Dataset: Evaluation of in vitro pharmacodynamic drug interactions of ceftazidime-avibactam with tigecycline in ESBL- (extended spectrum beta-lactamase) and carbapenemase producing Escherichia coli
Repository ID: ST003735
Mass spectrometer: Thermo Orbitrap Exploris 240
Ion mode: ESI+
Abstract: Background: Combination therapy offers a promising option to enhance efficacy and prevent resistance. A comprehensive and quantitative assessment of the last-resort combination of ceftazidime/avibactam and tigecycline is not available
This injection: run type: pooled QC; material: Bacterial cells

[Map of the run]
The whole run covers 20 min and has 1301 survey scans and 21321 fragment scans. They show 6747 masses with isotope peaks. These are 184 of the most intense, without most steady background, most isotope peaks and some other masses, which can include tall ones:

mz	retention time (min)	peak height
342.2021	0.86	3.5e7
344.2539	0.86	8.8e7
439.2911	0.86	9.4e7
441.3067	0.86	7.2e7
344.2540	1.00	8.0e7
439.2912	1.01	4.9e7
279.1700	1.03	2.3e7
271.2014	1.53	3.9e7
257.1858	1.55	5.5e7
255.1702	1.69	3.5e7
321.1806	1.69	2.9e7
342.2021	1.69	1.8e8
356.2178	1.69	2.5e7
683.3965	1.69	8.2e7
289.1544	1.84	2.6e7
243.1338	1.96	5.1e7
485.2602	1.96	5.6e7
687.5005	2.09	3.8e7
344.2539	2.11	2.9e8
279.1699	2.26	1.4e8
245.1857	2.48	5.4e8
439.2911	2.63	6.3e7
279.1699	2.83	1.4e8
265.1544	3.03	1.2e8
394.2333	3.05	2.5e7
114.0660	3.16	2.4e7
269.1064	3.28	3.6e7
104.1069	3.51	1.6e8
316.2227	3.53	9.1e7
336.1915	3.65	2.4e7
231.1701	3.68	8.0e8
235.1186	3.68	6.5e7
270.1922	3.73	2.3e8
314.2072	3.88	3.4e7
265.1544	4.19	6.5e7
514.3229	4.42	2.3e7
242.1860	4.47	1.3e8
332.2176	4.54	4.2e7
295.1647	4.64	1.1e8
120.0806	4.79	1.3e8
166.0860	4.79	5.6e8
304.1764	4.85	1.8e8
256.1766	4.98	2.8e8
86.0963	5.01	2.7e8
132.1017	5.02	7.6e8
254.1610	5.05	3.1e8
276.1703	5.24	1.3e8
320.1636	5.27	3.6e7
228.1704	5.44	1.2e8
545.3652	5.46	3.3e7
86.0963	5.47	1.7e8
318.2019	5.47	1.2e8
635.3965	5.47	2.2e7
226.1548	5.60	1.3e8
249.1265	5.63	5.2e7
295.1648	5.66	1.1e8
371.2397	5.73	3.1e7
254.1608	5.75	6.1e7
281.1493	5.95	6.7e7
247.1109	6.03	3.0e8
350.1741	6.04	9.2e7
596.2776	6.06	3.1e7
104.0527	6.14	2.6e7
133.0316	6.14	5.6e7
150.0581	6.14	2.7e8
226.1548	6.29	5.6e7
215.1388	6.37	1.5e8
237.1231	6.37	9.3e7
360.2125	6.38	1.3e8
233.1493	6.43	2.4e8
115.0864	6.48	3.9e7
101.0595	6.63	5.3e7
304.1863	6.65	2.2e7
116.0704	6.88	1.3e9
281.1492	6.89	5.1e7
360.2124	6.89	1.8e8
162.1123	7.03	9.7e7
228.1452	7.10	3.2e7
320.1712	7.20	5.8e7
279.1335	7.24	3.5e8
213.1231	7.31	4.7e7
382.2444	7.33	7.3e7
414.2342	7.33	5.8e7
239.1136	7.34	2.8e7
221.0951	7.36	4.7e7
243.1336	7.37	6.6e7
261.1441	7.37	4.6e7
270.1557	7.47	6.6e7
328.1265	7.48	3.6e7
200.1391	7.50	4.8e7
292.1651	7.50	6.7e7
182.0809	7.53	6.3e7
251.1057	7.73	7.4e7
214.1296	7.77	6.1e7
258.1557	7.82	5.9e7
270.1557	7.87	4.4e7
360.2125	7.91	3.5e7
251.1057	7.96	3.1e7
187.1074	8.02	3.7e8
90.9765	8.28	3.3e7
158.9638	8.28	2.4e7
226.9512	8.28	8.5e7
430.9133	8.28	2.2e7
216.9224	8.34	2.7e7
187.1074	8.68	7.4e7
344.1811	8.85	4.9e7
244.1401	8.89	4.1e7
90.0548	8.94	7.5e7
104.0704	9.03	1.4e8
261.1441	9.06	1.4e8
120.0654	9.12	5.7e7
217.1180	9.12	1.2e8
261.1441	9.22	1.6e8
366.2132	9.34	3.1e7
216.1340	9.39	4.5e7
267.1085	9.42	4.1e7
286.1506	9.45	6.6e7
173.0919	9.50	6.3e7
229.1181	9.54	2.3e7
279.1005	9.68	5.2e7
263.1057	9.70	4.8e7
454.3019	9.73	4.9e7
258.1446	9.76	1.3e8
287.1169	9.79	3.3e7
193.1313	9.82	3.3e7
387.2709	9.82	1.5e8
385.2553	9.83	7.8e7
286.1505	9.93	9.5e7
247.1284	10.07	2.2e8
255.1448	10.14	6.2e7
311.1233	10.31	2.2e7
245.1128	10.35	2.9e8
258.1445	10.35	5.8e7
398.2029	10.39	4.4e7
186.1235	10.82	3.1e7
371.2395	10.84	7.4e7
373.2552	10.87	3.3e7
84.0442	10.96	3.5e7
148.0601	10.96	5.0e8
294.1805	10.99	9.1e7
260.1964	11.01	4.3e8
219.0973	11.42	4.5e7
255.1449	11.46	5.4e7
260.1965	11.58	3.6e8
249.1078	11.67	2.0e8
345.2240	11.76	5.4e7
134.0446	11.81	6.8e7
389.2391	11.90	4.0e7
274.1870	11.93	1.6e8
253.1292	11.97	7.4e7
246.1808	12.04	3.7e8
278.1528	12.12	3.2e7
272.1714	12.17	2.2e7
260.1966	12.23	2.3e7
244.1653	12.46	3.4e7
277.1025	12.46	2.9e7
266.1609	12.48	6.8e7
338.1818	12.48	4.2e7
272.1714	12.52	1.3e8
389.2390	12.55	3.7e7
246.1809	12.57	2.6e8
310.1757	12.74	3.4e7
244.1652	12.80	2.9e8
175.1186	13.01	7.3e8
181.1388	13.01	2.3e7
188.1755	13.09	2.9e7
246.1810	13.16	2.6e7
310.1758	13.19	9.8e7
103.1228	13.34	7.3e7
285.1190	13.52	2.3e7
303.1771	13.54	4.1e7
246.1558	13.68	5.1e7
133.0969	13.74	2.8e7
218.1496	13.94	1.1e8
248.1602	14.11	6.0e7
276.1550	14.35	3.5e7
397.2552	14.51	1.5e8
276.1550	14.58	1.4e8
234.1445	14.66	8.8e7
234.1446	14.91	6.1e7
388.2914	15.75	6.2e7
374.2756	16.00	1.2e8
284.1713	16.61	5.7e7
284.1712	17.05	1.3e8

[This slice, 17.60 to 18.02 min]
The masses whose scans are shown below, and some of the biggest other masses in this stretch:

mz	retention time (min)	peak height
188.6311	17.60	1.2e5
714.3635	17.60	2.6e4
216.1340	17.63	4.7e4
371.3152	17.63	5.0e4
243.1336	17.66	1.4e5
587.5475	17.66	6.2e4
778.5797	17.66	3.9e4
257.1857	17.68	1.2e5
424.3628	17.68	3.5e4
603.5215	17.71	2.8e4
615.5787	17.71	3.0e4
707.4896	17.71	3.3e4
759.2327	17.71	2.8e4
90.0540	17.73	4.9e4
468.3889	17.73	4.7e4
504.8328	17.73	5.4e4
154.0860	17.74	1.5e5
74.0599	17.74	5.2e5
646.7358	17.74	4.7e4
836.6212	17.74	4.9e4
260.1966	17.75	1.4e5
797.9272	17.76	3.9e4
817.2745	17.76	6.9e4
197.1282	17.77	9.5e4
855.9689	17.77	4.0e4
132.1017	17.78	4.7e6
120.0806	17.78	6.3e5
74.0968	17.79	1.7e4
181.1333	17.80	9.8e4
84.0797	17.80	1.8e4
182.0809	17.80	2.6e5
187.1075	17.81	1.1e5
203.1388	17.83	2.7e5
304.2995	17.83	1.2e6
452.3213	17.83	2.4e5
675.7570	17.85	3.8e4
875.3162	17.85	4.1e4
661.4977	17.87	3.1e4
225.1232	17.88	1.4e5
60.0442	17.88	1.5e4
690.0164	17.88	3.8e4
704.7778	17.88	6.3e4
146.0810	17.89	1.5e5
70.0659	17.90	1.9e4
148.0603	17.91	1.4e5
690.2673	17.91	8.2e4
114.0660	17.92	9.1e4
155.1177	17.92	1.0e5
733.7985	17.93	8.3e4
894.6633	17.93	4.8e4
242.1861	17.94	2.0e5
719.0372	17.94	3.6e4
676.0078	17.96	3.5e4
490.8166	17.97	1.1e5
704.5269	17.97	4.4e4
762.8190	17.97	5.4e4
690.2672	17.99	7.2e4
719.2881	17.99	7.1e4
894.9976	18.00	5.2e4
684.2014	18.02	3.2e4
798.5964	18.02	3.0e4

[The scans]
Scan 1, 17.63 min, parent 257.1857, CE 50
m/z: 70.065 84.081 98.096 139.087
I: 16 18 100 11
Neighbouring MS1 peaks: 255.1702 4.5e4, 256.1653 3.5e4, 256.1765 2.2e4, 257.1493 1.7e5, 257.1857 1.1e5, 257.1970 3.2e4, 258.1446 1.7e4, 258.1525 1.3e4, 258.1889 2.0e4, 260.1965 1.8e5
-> Ion formula probably C13H25N2O3+. The spectrum may be mixed.
Annotated peaks: 70.065 = C4H8N+ | 84.081 = C5H10N+ | 98.096 = C6H12N+ | 139.087 = C7H11N2O+

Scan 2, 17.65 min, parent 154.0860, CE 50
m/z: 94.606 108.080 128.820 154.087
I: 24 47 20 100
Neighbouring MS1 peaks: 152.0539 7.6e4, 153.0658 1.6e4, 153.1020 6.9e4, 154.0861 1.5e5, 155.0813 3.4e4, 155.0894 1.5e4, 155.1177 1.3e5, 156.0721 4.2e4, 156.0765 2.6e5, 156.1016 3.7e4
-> Composition C8H12NO2+; not identified further. A better scan would help confirm this.
Annotated peaks: 108.080 = C7H10N+ (CH2O2 lost) | 154.087 = C8H12NO2+ (precursor)

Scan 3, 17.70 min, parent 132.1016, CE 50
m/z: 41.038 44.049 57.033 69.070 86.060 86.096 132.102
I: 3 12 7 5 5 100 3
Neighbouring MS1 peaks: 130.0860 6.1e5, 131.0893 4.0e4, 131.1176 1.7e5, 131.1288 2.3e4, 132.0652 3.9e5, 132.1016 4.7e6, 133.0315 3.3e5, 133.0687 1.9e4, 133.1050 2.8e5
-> Formula C6H13NO2, ion [M+H]+. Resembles Leucine (CC(C)CC(N)C(=O)O) but not peak for peak; possibly an isomer. Ambiguous: Norleucine (CCCCC(N)C(=O)O) fits too.
Annotated peaks: 41.038 = C3H5+ (C3H9NO2 lost) | 44.049 = C2H6N+ (C4H8O2 lost) | 69.070 = C5H9+ (CH5NO2 lost) | 86.096 = C5H12N+ (CH2O2 lost) | 132.102 = C6H14NO2+ (precursor)

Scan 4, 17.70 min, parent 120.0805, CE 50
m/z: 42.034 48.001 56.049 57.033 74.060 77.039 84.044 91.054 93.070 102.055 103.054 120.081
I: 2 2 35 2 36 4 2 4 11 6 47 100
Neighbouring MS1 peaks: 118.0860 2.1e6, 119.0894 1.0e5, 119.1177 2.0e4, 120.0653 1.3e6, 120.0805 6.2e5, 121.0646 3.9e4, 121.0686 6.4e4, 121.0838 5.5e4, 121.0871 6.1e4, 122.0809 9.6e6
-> Composition C8H10N+; not identified further. May be an in-source fragment.
Annotated peaks: 42.034 = C2H4N+ (C6H6 lost) | 56.049 = C3H6N+ (C5H4 lost) | 77.039 = C6H5+ (C2H5N lost) | 91.054 = C7H7+ (CH3N lost) | 93.070 = C7H9+ (HCN lost) | 103.054 = C8H7+ (NH3 lost) | 120.081 = C8H10N+ (precursor)

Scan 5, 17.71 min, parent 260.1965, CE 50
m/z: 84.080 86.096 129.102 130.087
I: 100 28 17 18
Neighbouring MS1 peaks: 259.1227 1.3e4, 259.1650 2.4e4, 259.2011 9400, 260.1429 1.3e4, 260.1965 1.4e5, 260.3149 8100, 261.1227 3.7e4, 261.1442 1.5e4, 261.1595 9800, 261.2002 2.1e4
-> C12H26N3O3+; most likely C12H25N3O3 as [M+H]+. No structure assigned. Class: Carboxylic acids and derivatives.
Annotated peaks: 84.080 = C5H10N+ | 86.096 = C5H12N+ | 129.102 = C6H13N2O+ | 130.087 = C6H12NO2+

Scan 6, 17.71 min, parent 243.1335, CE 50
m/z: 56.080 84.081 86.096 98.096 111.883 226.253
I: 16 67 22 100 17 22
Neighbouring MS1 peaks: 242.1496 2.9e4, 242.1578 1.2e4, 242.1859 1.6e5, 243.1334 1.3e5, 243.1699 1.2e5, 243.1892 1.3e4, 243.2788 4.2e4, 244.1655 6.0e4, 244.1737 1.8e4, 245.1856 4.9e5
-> Composition C11H19N2O4+; not identified further.
Annotated peaks: 84.081 = C5H10N+ | 86.096 = C5H12N+ | 98.096 = C6H12N+

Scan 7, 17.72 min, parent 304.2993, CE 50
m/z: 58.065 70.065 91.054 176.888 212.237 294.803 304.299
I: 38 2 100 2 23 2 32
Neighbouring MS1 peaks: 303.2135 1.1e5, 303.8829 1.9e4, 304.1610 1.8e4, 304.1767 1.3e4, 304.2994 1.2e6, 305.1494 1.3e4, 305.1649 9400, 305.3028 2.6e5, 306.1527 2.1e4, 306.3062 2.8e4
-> Composition C21H38N+; not identified further.
Annotated peaks: 58.065 = C3H8N+ | 91.054 = C7H7+ | 212.237 = C14H30N+ (C7H8 lost) | 304.299 = C21H38N+ (precursor)

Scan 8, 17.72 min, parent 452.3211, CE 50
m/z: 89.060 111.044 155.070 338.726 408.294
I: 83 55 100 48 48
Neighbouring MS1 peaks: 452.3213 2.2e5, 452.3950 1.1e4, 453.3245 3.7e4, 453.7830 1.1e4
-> Composition C22H46NO8+; not identified further.
Annotated peaks: 89.060 = C4H9O2+ | 111.044 = C6H7O2+ | 155.070 = C8H11O3+ | 408.294 = C20H42NO7+ (C2H4O lost)

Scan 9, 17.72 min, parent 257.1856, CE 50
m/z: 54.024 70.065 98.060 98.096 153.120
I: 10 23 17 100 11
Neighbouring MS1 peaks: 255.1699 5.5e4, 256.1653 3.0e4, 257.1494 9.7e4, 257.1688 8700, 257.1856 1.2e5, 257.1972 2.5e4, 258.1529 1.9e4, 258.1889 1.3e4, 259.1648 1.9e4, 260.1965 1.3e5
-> Composition C13H25N2O3+; not identified further.
Annotated peaks: 70.065 = C4H8N+ | 98.060 = C5H8NO+ | 98.096 = C6H12N+

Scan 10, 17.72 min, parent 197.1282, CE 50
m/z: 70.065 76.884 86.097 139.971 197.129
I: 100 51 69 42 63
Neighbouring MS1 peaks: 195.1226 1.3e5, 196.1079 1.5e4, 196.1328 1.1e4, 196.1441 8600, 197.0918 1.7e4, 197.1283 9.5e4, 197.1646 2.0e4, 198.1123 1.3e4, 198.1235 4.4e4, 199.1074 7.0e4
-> C10H17N2O2+; most likely C10H16N2O2 as [M+H]+. No structure assigned.
Annotated peaks: 70.065 = C4H8N+ | 86.097 = C5H12N+ | 197.129 = C10H17N2O2+ (precursor)

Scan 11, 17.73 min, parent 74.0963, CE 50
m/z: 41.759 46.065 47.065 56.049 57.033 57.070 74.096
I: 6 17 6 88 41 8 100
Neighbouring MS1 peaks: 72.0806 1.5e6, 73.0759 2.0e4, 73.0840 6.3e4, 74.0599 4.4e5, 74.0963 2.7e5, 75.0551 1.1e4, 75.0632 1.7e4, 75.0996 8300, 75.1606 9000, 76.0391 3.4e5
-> C4H12N+; most likely C4H11N as [M+H]+. No structure assigned. The spectrum may be mixed.

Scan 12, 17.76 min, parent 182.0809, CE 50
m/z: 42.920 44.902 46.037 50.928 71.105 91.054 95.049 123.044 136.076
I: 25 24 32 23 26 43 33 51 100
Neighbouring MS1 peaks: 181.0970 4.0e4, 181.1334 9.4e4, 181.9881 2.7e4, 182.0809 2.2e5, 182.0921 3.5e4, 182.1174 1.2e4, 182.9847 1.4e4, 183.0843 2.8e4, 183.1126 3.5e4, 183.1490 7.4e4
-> C9H12NO3+; most likely C9H11NO3 as [M+H]+. No structure assigned.
Possible structures for C9H11NO3 [M+H]+ (probability): Tyrosine, NC(Cc1ccc(O)cc1)C(=O)O: 34% | 3-Hydroxyphenylalanine, NC(Cc1cccc(O)c1)C(=O)O: 4% | other: 62%
Annotated peaks: 91.054 = C7H7+ (C2H5NO3 lost) | 95.049 = C6H7O+ (C3H5NO2 lost) | 123.044 = C7H7O2+ (C2H5NO lost) | 136.076 = C8H10NO+ (CH2O2 lost)

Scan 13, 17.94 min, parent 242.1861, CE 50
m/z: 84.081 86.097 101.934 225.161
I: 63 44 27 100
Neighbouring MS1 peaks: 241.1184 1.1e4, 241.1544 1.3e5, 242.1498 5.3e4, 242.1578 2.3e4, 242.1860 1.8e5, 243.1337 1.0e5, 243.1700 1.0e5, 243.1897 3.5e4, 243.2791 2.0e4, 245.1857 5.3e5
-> Composition C12H24N3O2+; not identified further. A better scan would help confirm this.

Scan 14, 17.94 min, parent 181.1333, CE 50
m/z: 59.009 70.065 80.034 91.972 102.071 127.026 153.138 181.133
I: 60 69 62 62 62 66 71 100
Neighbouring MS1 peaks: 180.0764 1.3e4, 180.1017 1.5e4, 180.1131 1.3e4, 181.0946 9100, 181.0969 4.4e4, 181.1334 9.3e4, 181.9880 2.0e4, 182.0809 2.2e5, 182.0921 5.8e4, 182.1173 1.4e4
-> Ion formula probably C10H17N2O+. Some main peaks are unassigned, so the spectrum may be mixed.

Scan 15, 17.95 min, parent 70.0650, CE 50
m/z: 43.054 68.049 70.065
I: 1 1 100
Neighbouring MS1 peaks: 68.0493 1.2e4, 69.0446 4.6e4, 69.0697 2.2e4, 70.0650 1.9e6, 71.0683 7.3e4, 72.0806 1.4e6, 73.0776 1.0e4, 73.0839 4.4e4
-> Composition C4H8N+; not identified further.

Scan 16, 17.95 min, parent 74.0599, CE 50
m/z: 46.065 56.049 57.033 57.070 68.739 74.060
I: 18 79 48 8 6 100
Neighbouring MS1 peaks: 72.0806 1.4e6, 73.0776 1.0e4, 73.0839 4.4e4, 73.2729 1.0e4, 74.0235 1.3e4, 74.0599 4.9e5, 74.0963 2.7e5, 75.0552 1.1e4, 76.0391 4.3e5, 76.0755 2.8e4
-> C3H8NO+; most likely C3H7NO as [M+H]+. No structure assigned.
Possible structures for C3H7NO [M+H]+ (probability): Aminoacetone, CC(=O)CN: 39% | Propanamide, CCC(N)=O: 9% | 2-aminoprop-2-en-1-ol, C=C(N)CO: 3% | other: 49%
Annotated peaks: 46.065 = C2H8N+ (CO lost) | 56.049 = C3H6N+ (H2O lost) | 57.033 = C3H5O+ (NH3 lost) | 74.060 = C3H8NO+ (precursor)

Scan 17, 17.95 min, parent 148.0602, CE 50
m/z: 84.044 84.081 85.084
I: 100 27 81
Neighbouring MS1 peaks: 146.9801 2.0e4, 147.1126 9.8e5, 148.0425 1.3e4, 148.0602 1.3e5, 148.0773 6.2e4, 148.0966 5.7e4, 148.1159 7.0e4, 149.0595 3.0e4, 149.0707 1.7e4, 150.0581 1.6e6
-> C5H10NO4+; most likely C5H9NO4 as [M+H]+. No structure assigned. The spectrum may be mixed.

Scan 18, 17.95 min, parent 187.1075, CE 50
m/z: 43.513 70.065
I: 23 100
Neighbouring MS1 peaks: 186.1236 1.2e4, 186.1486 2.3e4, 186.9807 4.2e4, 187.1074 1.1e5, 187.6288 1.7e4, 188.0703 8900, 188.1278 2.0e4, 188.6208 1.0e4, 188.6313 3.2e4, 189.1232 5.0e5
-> C8H15N2O3+; most likely C8H14N2O3 as [M+H]+. No structure assigned. A better scan would help confirm this.
Possible structures for C8H14N2O3 [M+H]+ (probability): Alanyl-proline, CC(N)C(=O)N1CCCC1C(=O)O: 11% | Methyl prolylglycinate, COC(=O)CNC(=O)C1CCCN1: 6% | other: 83%
Annotated peaks: 70.065 = C4H8N+

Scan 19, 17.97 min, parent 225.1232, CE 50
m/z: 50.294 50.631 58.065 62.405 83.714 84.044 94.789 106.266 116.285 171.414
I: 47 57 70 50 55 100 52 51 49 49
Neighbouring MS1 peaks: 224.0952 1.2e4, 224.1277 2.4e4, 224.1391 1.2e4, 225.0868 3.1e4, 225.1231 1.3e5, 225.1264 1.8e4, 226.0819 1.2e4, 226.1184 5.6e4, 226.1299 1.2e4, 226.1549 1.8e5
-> Composition C11H17N2O3+; not identified further. A better scan would help confirm this. Some main peaks are unassigned, so the spectrum may be mixed.

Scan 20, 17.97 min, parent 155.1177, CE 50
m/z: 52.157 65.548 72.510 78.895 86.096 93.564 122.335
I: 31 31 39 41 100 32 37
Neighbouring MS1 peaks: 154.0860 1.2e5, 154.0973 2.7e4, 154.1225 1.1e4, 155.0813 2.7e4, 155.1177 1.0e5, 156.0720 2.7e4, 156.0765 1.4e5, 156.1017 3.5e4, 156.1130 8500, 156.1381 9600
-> Composition C8H15N2O+; not identified further. A better scan would help confirm this. Some main peaks are unassigned, so the spectrum may be mixed.

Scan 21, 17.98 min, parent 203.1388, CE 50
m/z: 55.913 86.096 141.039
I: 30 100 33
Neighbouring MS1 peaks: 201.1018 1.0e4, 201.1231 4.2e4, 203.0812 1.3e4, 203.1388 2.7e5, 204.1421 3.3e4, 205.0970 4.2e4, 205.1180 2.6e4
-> Composition C9H19N2O3+; not identified further. Class: Carboxylic acids and derivatives.
Possible structures for C9H18N2O3 [M+H]+ (probability): Leu-ala, CC(C)CC(N)C(=O)NC(C)C(=O)O: 42% | Ala-Leu, CC(C)CC(NC(=O)C(C)N)C(=O)O: 3% | other: 55%
Annotated peaks: 86.096 = C5H12N+

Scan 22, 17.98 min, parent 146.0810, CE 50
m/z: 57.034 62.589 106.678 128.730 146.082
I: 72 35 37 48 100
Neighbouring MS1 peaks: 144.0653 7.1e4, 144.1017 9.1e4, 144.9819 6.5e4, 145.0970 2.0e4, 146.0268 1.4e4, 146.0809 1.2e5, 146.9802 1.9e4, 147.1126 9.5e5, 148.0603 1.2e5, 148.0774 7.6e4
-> Composition C6H12NO3+; not identified further. A better scan would help confirm this.

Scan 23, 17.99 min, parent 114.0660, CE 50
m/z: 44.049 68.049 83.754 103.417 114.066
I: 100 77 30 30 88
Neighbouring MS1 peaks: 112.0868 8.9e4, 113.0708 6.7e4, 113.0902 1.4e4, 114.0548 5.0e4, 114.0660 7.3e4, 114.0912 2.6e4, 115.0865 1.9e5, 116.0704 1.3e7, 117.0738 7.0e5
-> Tentatively Creatinine, CN1CC(=O)NC1=N (C4H7N3O, [M+H]+). The spectrum may be mixed.

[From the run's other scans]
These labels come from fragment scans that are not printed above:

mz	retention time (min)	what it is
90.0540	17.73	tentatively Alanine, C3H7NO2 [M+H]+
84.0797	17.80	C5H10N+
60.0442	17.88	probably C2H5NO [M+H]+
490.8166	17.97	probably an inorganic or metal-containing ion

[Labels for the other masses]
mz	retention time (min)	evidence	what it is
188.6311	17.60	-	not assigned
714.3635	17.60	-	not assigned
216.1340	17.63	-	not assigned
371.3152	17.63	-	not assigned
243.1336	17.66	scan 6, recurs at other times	C11H19N2O4+ (perhaps background, or a peak's tail)
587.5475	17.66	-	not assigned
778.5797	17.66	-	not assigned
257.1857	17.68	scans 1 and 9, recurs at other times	tentatively C13H25N2O3+ (the spectrum may be mixed) (perhaps background, or a peak's tail)
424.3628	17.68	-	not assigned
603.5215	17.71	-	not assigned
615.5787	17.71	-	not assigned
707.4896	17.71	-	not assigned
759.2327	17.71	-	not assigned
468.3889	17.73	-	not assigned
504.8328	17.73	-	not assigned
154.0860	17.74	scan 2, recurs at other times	probably C8H12NO2+ (perhaps background, or a peak's tail)
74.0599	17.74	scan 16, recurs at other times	probably C3H7NO [M+H]+ (perhaps background, or a peak's tail)
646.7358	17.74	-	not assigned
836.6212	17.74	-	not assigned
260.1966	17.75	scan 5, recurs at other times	probably C12H25N3O3 [M+H]+ (perhaps background, or a peak's tail)
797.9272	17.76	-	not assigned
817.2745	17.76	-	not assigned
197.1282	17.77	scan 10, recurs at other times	probably C10H16N2O2 [M+H]+ (perhaps background, or a peak's tail)
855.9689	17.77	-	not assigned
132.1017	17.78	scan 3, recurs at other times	tentatively Leucine or an isomer, C6H13NO2 [M+H]+ (perhaps background, or a peak's tail)
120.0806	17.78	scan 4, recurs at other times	C8H10N+ (perhaps background, or a peak's tail)
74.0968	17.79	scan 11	probably C4H11N [M+H]+ (the spectrum may be mixed)
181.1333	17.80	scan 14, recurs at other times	tentatively C10H17N2O+ (the spectrum may be mixed) (perhaps background, or a peak's tail)
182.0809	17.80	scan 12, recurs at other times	probably C9H11NO3 [M+H]+ (perhaps background, or a peak's tail)
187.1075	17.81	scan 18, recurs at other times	probably C8H14N2O3 [M+H]+ (perhaps background, or a peak's tail)
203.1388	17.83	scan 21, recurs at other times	C9H19N2O3+ (perhaps background, or a peak's tail)
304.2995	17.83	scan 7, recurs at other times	C21H38N+ (perhaps background, or a peak's tail)
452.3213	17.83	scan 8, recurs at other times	C22H46NO8+ (perhaps background, or a peak's tail)
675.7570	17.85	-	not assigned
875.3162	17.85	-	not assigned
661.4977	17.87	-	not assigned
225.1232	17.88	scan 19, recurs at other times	probably C11H17N2O3+ (the spectrum may be mixed) (perhaps background, or a peak's tail)
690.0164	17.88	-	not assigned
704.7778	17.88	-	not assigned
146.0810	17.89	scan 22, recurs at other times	probably C6H12NO3+ (perhaps background, or a peak's tail)
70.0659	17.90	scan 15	probably C4H8N+
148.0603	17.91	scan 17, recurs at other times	probably C5H9NO4 [M+H]+ (the spectrum may be mixed) (perhaps background, or a peak's tail)
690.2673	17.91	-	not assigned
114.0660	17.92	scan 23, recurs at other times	tentatively Creatinine, C4H7N3O [M+H]+ (the spectrum may be mixed) (perhaps background, or a peak's tail)
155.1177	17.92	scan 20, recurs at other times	probably C8H15N2O+ (the spectrum may be mixed) (perhaps background, or a peak's tail)
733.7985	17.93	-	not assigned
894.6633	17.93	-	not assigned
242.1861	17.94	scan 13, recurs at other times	probably C12H24N3O2+ (perhaps background, or a peak's tail)
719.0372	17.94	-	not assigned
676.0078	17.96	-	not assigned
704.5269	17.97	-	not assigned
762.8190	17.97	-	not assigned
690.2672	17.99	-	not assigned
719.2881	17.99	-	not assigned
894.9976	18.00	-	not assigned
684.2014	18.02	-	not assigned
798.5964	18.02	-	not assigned